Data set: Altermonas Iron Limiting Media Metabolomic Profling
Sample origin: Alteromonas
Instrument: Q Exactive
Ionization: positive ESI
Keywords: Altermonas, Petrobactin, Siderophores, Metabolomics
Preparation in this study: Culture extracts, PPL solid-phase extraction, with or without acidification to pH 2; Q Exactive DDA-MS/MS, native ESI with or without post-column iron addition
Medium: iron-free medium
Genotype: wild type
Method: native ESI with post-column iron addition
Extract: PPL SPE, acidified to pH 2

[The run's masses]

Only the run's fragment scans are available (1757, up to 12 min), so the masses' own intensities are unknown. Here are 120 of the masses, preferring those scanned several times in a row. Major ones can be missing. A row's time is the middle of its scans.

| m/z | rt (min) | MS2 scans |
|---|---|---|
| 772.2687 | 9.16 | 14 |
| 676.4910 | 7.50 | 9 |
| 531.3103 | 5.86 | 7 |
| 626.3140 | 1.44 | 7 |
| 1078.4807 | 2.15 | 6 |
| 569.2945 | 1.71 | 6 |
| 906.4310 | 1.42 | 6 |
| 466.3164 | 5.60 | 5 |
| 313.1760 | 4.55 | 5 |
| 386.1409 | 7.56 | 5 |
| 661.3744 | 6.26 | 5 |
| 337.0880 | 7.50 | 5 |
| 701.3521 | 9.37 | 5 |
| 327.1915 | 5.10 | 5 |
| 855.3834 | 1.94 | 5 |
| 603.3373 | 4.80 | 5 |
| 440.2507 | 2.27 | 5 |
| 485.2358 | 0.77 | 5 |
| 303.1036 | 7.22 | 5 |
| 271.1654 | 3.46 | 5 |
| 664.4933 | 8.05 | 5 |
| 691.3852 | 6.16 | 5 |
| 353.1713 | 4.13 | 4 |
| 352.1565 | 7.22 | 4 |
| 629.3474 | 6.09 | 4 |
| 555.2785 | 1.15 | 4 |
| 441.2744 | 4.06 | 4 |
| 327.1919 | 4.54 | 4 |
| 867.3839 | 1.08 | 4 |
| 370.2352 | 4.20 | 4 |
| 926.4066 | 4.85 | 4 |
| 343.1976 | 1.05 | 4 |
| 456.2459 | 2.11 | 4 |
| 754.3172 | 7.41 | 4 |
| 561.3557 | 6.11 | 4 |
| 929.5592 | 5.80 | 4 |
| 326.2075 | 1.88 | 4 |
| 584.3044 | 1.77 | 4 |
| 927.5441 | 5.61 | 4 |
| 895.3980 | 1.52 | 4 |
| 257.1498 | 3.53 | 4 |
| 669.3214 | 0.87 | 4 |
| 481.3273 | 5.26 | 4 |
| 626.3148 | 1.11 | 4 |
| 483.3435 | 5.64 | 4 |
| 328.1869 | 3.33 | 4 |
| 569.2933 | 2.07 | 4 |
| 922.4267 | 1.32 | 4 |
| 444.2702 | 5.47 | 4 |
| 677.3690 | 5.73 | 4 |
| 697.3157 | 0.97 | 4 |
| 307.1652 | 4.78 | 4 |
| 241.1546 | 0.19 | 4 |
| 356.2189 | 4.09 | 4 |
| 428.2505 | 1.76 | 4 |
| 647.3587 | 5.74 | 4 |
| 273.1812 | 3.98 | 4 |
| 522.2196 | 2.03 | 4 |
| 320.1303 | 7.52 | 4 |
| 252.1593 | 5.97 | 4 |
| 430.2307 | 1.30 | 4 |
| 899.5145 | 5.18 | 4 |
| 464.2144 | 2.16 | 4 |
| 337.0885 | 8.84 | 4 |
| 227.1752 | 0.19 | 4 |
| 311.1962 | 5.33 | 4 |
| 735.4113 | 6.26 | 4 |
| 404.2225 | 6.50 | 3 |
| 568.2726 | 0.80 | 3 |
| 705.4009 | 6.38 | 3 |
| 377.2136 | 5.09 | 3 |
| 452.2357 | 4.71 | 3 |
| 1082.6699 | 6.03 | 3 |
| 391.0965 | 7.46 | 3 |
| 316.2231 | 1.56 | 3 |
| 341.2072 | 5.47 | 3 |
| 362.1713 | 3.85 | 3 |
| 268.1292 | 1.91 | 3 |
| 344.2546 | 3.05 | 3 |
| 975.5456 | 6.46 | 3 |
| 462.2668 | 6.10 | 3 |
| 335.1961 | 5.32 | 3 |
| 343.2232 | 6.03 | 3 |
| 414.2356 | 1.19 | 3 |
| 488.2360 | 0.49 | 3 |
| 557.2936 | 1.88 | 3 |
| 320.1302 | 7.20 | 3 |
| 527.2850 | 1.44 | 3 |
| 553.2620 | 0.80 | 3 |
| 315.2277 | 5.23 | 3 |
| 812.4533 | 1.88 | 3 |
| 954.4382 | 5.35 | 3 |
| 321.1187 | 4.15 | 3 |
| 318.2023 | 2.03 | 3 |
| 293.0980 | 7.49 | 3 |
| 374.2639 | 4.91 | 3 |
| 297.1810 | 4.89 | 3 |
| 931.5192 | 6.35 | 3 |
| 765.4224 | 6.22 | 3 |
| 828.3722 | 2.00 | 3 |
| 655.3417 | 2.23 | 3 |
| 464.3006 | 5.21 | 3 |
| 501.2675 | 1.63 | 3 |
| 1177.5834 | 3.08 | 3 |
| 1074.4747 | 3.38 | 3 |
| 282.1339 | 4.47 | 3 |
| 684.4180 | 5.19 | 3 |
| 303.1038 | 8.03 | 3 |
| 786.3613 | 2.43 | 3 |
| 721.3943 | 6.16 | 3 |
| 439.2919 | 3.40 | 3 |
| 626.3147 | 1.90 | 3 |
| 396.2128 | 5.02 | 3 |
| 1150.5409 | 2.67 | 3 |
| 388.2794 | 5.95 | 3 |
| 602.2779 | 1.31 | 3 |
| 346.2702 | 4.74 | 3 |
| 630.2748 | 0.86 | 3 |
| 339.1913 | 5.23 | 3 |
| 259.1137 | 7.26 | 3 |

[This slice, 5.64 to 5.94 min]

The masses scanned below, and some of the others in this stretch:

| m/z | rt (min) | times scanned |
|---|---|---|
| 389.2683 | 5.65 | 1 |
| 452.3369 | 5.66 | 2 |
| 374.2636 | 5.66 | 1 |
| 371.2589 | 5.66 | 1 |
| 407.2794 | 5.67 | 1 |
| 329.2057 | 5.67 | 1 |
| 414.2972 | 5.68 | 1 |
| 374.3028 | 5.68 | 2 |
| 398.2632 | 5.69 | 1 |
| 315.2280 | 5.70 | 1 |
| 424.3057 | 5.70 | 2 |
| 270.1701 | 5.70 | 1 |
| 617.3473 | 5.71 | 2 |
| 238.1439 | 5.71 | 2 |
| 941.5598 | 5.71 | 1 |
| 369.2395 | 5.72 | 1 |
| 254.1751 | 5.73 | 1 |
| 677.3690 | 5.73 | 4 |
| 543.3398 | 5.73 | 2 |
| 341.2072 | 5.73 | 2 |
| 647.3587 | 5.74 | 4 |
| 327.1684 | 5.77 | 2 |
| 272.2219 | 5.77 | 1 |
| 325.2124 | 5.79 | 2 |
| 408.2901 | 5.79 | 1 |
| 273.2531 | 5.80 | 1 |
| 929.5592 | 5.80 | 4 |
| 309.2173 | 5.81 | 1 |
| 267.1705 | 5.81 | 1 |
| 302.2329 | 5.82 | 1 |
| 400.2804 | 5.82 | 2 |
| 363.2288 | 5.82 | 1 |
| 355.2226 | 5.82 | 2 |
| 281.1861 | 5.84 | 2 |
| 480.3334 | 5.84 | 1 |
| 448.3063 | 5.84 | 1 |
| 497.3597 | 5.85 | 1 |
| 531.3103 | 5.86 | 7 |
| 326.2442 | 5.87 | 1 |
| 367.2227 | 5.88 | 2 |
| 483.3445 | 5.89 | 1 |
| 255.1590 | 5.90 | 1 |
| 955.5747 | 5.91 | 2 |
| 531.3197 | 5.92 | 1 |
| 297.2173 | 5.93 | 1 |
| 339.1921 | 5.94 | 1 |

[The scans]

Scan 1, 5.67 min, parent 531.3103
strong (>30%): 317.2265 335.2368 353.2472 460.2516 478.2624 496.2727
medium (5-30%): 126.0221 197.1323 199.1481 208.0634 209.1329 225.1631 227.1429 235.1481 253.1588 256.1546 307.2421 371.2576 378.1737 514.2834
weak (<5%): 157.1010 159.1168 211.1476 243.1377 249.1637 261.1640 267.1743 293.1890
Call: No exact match. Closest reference: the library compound, CC(CCC(=O)O)C1CCC2C3C(O)CC4CC(NCCS(=O)(=O)O)CCC4(C)C3CC(O)C12C ([M+NH4]+ 533.3255), shifted by -2.0157 (-H2). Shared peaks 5, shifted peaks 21. Ion C26H47N2O7S+, neutral C26H43NO7S. The formula is firmer than the structure.
Annotated peaks:
- 126.0221 = C2H8NO3S+
- 157.1010 = C12H13+
- 159.1168 = C12H15+
- 197.1323 = C15H17+
- 199.1481 = C15H19+
- 211.1476 = C16H19+
- 225.1631 = C17H21+
- 227.1429 = C16H19O+
- 243.1377 = C16H19O2+
- 460.2516 = C26H38NO4S+
- 478.2624 = C26H40NO5S+ loss of 2 H2O + NH3
- 496.2727 = C26H42NO6S+ loss of H2O + NH3
- 514.2834 = C26H44NO7S+ loss of NH3

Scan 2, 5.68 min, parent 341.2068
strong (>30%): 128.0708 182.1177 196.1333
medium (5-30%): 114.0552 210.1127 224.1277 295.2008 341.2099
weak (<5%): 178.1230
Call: Ion C17H29N2O5+, likely [M+H]+ of C17H28N2O5; structure open. Confidence 0.83. Class: Carboxylic acids and derivatives.
Annotated peaks:
- 114.0552 = C5H8NO2+
- 128.0708 = C6H10NO2+
- 182.1177 = C10H16NO2+
- 196.1333 = C11H18NO2+
- 210.1127 = C11H16NO3+
- 224.1277 = C12H18NO3+
- 295.2008 = C16H27N2O3+ loss of CH2O2
- 341.2099 = C17H29N2O5+ precursor

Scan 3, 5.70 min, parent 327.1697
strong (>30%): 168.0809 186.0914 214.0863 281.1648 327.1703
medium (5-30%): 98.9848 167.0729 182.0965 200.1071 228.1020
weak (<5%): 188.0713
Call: Ion C19H23N2O3+, likely [M+H]+ of C19H22N2O3; structure open. Confidence 0.77.
Annotated peaks:
- 167.0729 = C12H9N+•
- 168.0809 = C12H10N+
- 182.0965 = C13H12N+
- 186.0914 = C12H12NO+
- 200.1071 = C13H14NO+
- 214.0863 = C13H12NO2+
- 228.1020 = C14H14NO2+ loss of C5H9NO
- 281.1648 = C18H21N2O+ loss of CH2O2
- 327.1703 = C19H23N2O3+ precursor

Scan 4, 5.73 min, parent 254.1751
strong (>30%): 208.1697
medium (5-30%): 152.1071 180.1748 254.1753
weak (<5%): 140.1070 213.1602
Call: Ion C14H24NO3+, likely [M+H]+ of C14H23NO3; structure open. Confidence 0.87. Class: Carboxylic acids and derivatives.
Annotated peaks:
- 152.1071 = C9H14NO+
- 180.1748 = C12H22N+ loss of C2H2O3
- 208.1697 = C13H22NO+ loss of CH2O2
- 254.1753 = C14H24NO3+ precursor
Structure candidates for C14H23NO3 [M+H]+, most likely first:
- CC(C)C1CC(C2CC(C(C)C)C(=O)O2)NC1=O: 0.11
- CC(C)CC(NC1=CC(=O)CC(C)(C)C1)C(=O)O (in silico): 0.03
- other: 0.86

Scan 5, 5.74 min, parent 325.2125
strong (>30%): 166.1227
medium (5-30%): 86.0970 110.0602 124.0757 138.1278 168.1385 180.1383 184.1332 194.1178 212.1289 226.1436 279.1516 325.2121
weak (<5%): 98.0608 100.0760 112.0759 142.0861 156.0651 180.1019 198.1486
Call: The ion is C17H29N2O4+. Confidence 0.99. Class: Carboxylic acids and derivatives.
Annotated peaks:
- 86.0970 = C5H12N+
- 110.0602 = C6H8NO+
- 112.0759 = C6H10NO+
- 124.0757 = C7H10NO+
- 138.1278 = C9H16N+
- 166.1227 = C10H16NO+
- 168.1385 = C10H18NO+
- 180.1019 = C10H14NO2+
- 180.1383 = C11H18NO+
- 184.1332 = C10H18NO2+
- 194.1178 = C11H16NO2+
- 212.1289 = C11H18NO3+
- 226.1436 = C12H20NO3+ loss of C5H9NO
- 325.2121 = C17H29N2O4+ precursor

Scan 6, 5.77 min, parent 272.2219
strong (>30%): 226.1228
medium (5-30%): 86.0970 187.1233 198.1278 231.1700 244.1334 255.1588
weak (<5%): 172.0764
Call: Best ion formula, uncertain: C15H30NO3+. Some main peaks are unassigned, so the spectrum may be mixed.

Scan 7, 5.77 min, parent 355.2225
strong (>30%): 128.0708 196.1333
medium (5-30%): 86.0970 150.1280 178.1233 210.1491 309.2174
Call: Ion C18H31N2O5+, likely [M+H]+ of C18H30N2O5; structure open. Confidence 0.93. Class: Carboxylic acids and derivatives.
Annotated peaks:
- 86.0970 = C5H12N+
- 128.0708 = C6H10NO2+
- 150.1280 = C10H16N+
- 178.1233 = C11H16NO+
- 196.1333 = C11H18NO2+
- 210.1491 = C12H20NO2+
- 309.2174 = C17H29N2O3+ loss of CH2O2

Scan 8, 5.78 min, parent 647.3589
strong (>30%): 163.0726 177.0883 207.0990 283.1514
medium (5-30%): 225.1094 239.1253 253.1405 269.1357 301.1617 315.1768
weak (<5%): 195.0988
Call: Best ion formula, uncertain: C24H47N12O9+. Confidence 0.54.
Annotated peaks:
- 163.0726 = C6H7N6+
- 177.0883 = C7H9N6+
- 195.0988 = C7H11N6O+
- 207.0990 = C8H11N6O+
- 239.1253 = C9H15N6O2+
Structure candidates for C24H46N12O9 [M+H]+, most likely first:
- COCN(COC)c1nc(NCOCNc2nc(N(COC)COC)nc(N(COC)COC)n2)nc(N(COC)COC)n1: 0.33
- other: 0.67

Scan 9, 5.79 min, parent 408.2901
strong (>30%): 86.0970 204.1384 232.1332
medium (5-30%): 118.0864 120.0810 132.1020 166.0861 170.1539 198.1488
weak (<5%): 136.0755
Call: Best ion formula, uncertain: C27H38NO2+. This ion alone may not settle the call. Confidence 0.54.
Annotated peaks:
- 86.0970 = C5H12N+
- 118.0864 = C5H12NO2+
- 120.0810 = C8H10N+
- 132.1020 = C6H14NO2+
- 166.0861 = C9H12NO2+
- 170.1539 = C10H20NO+
- 198.1488 = C11H20NO2+
- 204.1384 = C13H18NO+
- 232.1332 = C14H18NO2+

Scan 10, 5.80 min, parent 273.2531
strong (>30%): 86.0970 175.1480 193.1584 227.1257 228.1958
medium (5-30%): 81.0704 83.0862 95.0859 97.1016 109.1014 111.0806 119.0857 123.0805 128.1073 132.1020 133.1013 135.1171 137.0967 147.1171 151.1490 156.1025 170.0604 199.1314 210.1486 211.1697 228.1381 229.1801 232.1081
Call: Neutral losses: C2H7N to 228.1958. By mass alone: 132.1020 C6H14NO2+, 128.1073 C7H14NO+, 97.1016 C7H13+, 86.0970 C5H12N+, 83.0862 C6H11+. Possible markers: 86.0970 (leucine or isoleucine immonium).

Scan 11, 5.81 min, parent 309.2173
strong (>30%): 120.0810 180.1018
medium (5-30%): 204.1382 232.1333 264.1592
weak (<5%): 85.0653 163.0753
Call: The ion is C17H29N2O3+. Confidence 0.99. Class: Carboxylic acids and derivatives.
Annotated peaks:
- 120.0810 = C8H10N+
- 180.1018 = C10H14NO2+
- 204.1382 = C13H18NO+
- 232.1333 = C14H18NO2+
- 264.1592 = C15H22NO3+ loss of C2H7N

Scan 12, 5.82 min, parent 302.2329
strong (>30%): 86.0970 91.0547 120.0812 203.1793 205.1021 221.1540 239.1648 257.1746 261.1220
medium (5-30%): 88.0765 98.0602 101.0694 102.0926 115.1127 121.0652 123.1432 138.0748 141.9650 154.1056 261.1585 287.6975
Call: Best ion formula, uncertain: C16H32NO4+. Confidence 0.81.
Annotated peaks:
- 86.0970 = C5H12N+
- 88.0765 = C4H10NO+
- 91.0547 = C7H7+
- 98.0602 = C5H8NO+
- 115.1127 = C7H15O+
- 120.0812 = C8H10N+
- 121.0652 = C8H9O+
- 203.1793 = C15H23+
- 221.1540 = C14H21O2+
- 239.1648 = C14H23O3+
- 257.1746 = C14H25O4+ loss of C2H7N
Structure candidates for C16H31NO4 [M+H]+, most likely first:
- CN(C)CCCOC(=O)CC(C)(O)C1CCOC(C)(C)C1: 0.24
- other: 0.76

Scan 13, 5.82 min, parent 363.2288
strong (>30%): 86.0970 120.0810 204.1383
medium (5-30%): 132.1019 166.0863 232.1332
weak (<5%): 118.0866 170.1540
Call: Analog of Phe-C6:0 (CCCCCC(=O)NC(Cc1ccccc1)C(=O)O); mass difference +99.0684, +C5H9NO. 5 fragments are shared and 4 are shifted. So [M+H]+ of C20H30N2O4. The formula is firmer than the structure.
Annotated peaks:
- 86.0970 = C5H12N+
- 120.0810 = C8H10N+
- 132.1019 = C6H14NO2+
- 166.0863 = C9H12NO2+
- 170.1540 = C10H20NO+
- 204.1383 = C13H18NO+
- 232.1332 = C14H18NO2+

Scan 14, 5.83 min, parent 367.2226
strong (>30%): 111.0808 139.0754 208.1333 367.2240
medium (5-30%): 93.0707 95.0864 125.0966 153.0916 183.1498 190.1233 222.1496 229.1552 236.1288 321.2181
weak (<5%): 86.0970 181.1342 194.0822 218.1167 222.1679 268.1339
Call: Ion C19H31N2O5+, likely [M+H]+ of C19H30N2O5; structure open. Confidence 0.85. Class: Carboxylic acids and derivatives.
Annotated peaks:
- 93.0707 = C7H9+
- 95.0864 = C7H11+
- 111.0808 = C7H11O+
- 125.0966 = C8H13O+
- 139.0754 = C8H11O2+
- 153.0916 = C9H13O2+
- 181.1342 = C10H17N2O+
- 183.1498 = C10H19N2O+
- 190.1233 = C12H16NO+
- 208.1333 = C12H18NO2+
- 218.1167 = C13H16NO2+
- 222.1496 = C13H20NO2+
- 229.1552 = C11H21N2O3+
- 236.1288 = C13H18NO3+
- 321.2181 = C18H29N2O3+ loss of CH2O2
- 367.2240 = C19H31N2O5+ precursor

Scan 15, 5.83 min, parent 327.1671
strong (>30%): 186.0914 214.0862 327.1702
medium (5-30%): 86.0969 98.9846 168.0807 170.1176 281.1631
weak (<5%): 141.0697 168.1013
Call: Tentative formulas, best first: C14H23N4O5+, score 0.11. By mass alone: 86.0969 C5H12N+.

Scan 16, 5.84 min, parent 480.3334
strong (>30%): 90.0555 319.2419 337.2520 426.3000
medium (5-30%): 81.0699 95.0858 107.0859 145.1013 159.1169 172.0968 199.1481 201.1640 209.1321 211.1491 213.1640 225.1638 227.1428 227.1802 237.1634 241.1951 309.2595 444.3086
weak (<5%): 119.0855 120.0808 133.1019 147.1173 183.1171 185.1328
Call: Putatively Ala-CA (C27H45NO6, [M+H]+): CC(NC(=O)CCC(C)C1CCC2C3C(O)CC4CC(O)CCC4(C)C3CC(O)C12C)C(=O)O.
Annotated peaks:
- 81.0699 = C6H9+
- 90.0555 = C3H8NO2+
- 95.0858 = C7H11+
- 107.0859 = C8H11+
- 119.0855 = C9H11+
- 133.1019 = C10H13+
- 145.1013 = C11H13+
- 147.1173 = C11H15+
- 159.1169 = C12H15+
- 172.0968 = C8H14NO3+ from *C(C)CCC(=O)NC(C)C(=O)O
- 183.1171 = C14H15+
- 185.1328 = C14H17+
- 199.1481 = C15H19+
- 209.1321 = C16H17+
- 211.1491 = C16H19+
- 213.1640 = C16H21+
- 225.1638 = C17H21+
- 227.1428 = C16H19O+
- 227.1802 = C17H23+
- 237.1634 = C18H21+
- 241.1951 = C18H25+
- 319.2419 = C24H31+
- 337.2520 = C24H33O+
- 426.3000 = C27H40NO3+ loss of 3 H2O
- 444.3086 = C27H42NO4+ loss of 2 H2O

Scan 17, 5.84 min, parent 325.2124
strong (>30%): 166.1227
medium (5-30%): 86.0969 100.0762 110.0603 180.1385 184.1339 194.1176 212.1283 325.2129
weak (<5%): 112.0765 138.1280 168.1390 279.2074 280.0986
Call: The ion is C17H29N2O4+. Confidence 0.99. Class: Carboxylic acids and derivatives.
Annotated peaks:
- 86.0969 = C5H12N+
- 100.0762 = C5H10NO+
- 110.0603 = C6H8NO+
- 166.1227 = C10H16NO+
- 168.1390 = C10H18NO+
- 180.1385 = C11H18NO+
- 184.1339 = C10H18NO2+
- 194.1176 = C11H16NO2+
- 212.1283 = C11H18NO3+
- 325.2129 = C17H29N2O4+ precursor

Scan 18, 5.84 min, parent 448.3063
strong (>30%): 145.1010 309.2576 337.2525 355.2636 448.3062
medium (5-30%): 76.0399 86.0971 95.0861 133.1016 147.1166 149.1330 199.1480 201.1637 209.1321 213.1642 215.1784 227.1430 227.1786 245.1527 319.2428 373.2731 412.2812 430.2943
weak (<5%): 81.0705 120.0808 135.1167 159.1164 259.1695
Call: The ion is C26H42NO5+. Confidence 1.00. Class: Steroids and steroid derivatives.
Annotated peaks:
- 76.0399 = C2H6NO2+
- 81.0705 = C6H9+
- 86.0971 = C5H12N+
- 95.0861 = C7H11+
- 120.0808 = C8H10N+
- 133.1016 = C10H13+
- 135.1167 = C10H15+
- 145.1010 = C11H13+
- 147.1166 = C11H15+
- 149.1330 = C11H17+
- 159.1164 = C12H15+
- 199.1480 = C15H19+
- 201.1637 = C15H21+
- 209.1321 = C16H17+
- 213.1642 = C16H21+
- 215.1784 = C16H23+
- 227.1430 = C16H19O+
- 227.1786 = C17H23+
- 245.1527 = C16H21O2+
- 259.1695 = C17H23O2+
- 309.2576 = C23H33+
- 319.2428 = C24H31+
- 337.2525 = C24H33O+
- 355.2636 = C24H35O2+ loss of C2H7NO3
- 373.2731 = C24H37O3+ loss of C2H5NO2
- 430.2943 = C26H40NO4+ loss of H2O
- 448.3062 = C26H42NO5+ precursor

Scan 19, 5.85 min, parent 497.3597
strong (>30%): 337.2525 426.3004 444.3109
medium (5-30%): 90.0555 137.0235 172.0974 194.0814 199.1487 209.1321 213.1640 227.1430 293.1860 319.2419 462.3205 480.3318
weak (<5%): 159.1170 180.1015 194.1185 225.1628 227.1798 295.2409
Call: Elutes with scan 16, and the two masses fit one molecule, C27H45NO6, as [M+H]+ there and [M+NH4]+ here. From this scan alone: Tentatively CC(CCC(=O)NCCC(=O)O)C1CCC2C3C(O)CC4CC(O)CCC4(C)C3CC(O)C12C or a related isomer (C27H45NO6, [M+NH4]+). Confidence 0.52. Class: Steroids and steroid derivatives.
Annotated peaks:
- 90.0555 = C3H8NO2+
- 137.0235 = C7H5O3+
- 159.1170 = C12H15+
- 172.0974 = C8H14NO3+
- 194.0814 = C10H12NO3+
- 199.1487 = C15H19+
- 209.1321 = C16H17+
- 213.1640 = C16H21+
- 227.1430 = C16H19O+
- 227.1798 = C17H23+
- 293.1860 = C16H25N2O3+
- 319.2419 = C24H31+
- 337.2525 = C24H33O+
- 426.3004 = C27H40NO3+
- 444.3109 = C27H42NO4+ loss of 2 H2O + NH3
- 462.3205 = C27H44NO5+ loss of H2O + NH3
- 480.3318 = C27H46NO6+ loss of NH3

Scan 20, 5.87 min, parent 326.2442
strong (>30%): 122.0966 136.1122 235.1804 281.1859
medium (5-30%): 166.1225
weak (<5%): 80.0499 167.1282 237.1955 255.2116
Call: The ion is C17H32N3O3+. This ion alone may not settle the call. Confidence 0.90.
Annotated peaks:
- 122.0966 = C8H12N+
- 136.1122 = C9H14N+
- 166.1225 = C10H16NO+
- 235.1804 = C14H23N2O+ loss of C3H9NO2
- 281.1859 = C15H25N2O3+ loss of C2H7N

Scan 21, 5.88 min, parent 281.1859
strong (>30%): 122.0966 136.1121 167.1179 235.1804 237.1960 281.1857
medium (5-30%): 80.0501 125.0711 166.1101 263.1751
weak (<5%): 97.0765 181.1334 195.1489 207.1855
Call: The ion is C15H25N2O3+. Confidence 0.99.
Annotated peaks:
- 80.0501 = C5H6N+
- 122.0966 = C8H12N+
- 125.0711 = C6H9N2O+
- 136.1121 = C9H14N+
- 167.1179 = C9H15N2O+
- 181.1334 = C10H17N2O+
- 195.1489 = C11H19N2O+ loss of C4H6O2
- 207.1855 = C13H23N2+ loss of C2H2O3
- 235.1804 = C14H23N2O+ loss of CH2O2
- 237.1960 = C14H25N2O+ loss of CO2
- 263.1751 = C15H23N2O2+ loss of H2O
- 281.1857 = C15H25N2O3+ precursor

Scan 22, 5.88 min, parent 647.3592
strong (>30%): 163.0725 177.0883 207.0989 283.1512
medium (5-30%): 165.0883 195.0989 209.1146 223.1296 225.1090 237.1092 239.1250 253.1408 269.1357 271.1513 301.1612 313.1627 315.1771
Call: Best ion formula, uncertain: C24H47N12O9+. Confidence 0.54.
Annotated peaks:
- 163.0725 = C6H7N6+
- 165.0883 = C6H9N6+
- 177.0883 = C7H9N6+
- 195.0989 = C7H11N6O+
- 207.0989 = C8H11N6O+
- 209.1146 = C8H13N6O+
Structure candidates for C24H46N12O9 [M+H]+, most likely first:
- COCN(COC)c1nc(NCOCNc2nc(N(COC)COC)nc(N(COC)COC)n2)nc(N(COC)COC)n1: 0.33
- other: 0.67

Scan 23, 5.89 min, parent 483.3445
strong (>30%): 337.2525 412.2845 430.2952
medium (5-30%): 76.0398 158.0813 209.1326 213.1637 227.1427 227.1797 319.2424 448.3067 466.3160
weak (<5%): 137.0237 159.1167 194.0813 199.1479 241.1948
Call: [M+NH4]+ of C26H43NO6. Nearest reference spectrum glycocholic acid, CC(CCC(=O)NCC(=O)O)C1CCC2C3C(O)CC4CC(O)CCC4(C)C3CC(O)C12C; the fit is partial, so an isomer is as likely. (Lipids and lipid-like molecules > Steroids and steroid derivatives).
Annotated peaks:
- 76.0398 = C2H6NO2+
- 158.0813 = C7H12NO3+
- 159.1167 = C12H15+
- 199.1479 = C15H19+
- 209.1326 = C16H17+
- 213.1637 = C16H21+
- 227.1427 = C16H19O+
- 227.1797 = C17H23+
- 241.1948 = C18H25+
- 319.2424 = C24H31+
- 337.2525 = C24H33O+
- 412.2845 = C26H38NO3+
- 430.2952 = C26H40NO4+ loss of 2 H2O + NH3

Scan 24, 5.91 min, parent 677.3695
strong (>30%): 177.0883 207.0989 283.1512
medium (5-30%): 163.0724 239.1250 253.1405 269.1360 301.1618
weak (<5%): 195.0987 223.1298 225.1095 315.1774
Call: Tentative formulas, best first: C31H58NaO14+, score 0.12.

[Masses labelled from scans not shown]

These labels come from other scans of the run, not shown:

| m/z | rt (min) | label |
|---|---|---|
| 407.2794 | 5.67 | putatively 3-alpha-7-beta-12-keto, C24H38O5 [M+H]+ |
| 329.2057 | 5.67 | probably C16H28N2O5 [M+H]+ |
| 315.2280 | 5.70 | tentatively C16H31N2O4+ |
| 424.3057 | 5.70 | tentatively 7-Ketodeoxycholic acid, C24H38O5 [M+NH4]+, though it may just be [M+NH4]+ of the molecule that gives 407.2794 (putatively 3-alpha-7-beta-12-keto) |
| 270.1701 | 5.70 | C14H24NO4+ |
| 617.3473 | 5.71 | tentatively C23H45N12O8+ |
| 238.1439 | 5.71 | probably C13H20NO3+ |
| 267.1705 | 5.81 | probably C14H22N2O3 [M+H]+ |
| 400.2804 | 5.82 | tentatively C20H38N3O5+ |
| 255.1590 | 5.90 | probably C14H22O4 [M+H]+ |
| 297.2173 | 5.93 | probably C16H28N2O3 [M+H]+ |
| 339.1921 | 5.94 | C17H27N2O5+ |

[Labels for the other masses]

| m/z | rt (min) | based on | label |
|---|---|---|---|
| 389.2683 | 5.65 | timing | probably [M+H-H2O]+ of the molecule that gives 407.2794 (putatively 3-alpha-7-beta-12-keto) |
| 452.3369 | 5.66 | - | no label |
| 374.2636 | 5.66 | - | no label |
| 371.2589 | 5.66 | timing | probably [M+H-2H2O]+ of the molecule that gives 407.2794 (putatively 3-alpha-7-beta-12-keto) |
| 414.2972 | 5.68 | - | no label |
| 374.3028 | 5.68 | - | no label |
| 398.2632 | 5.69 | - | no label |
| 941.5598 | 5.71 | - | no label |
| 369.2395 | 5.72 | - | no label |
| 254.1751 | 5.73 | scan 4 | probably C14H23NO3 [M+H]+ |
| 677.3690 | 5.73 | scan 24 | no label |
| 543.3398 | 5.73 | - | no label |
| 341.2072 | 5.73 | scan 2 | probably C17H28N2O5 [M+H]+ |
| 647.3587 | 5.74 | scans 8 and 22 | tentatively C24H47N12O9+ |
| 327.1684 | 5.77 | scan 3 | probably C19H22N2O3 [M+H]+ |
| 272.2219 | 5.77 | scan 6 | tentatively C15H30NO3+ (the spectrum may be mixed) |
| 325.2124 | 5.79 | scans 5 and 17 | C17H29N2O4+ |
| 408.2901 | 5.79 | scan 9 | tentatively C27H38NO2+ |
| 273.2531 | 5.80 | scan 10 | no label |
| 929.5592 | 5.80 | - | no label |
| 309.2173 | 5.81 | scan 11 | C17H29N2O3+ |
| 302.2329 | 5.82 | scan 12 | tentatively C16H32NO4+ |
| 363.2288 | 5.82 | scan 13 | probably C20H30N2O4 [M+H]+ |
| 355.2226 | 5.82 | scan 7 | probably C18H30N2O5 [M+H]+ |
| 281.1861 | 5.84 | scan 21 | C15H25N2O3+ |
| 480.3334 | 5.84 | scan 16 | putatively Ala-CA, C27H45NO6 [M+H]+ |
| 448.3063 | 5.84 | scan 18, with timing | probably [M+H-H2O]+ of the molecule that gives 483.3445 (tentatively glycocholic acid or an isomer) |
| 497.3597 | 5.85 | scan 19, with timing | tentatively CC(CCC(=O)NCCC(=O)O)C1CCC2C3C(O)CC4CC(O)CCC4(C)C3CC(O)C12C or an isomer, C27H45NO6 [M+NH4]+, though it may just be [M+NH4]+ of the molecule that gives 480.3334 (putatively Ala-CA) |
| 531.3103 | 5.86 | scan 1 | probably C26H43NO7S [M+NH4]+ |
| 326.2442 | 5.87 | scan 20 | probably C17H32N3O3+ |
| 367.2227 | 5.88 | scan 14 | probably C19H30N2O5 [M+H]+ |
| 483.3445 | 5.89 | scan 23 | tentatively glycocholic acid or an isomer, C26H43NO6 [M+NH4]+ |
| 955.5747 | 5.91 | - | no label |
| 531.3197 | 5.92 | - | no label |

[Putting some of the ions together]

- At 5.67 min, 3 masses probably come from one molecule, putatively 3-alpha-7-beta-12-keto (C24H38O5): 407.2794 [M+H]+, 389.2683 [M+H-H2O]+ and 371.2589 [M+H-2H2O]+.
- At 5.89 min, 2 masses probably come from one molecule, tentatively glycocholic acid or an isomer (C26H43NO6): 483.3445 [M+NH4]+ and 448.3063 [M+H-H2O]+.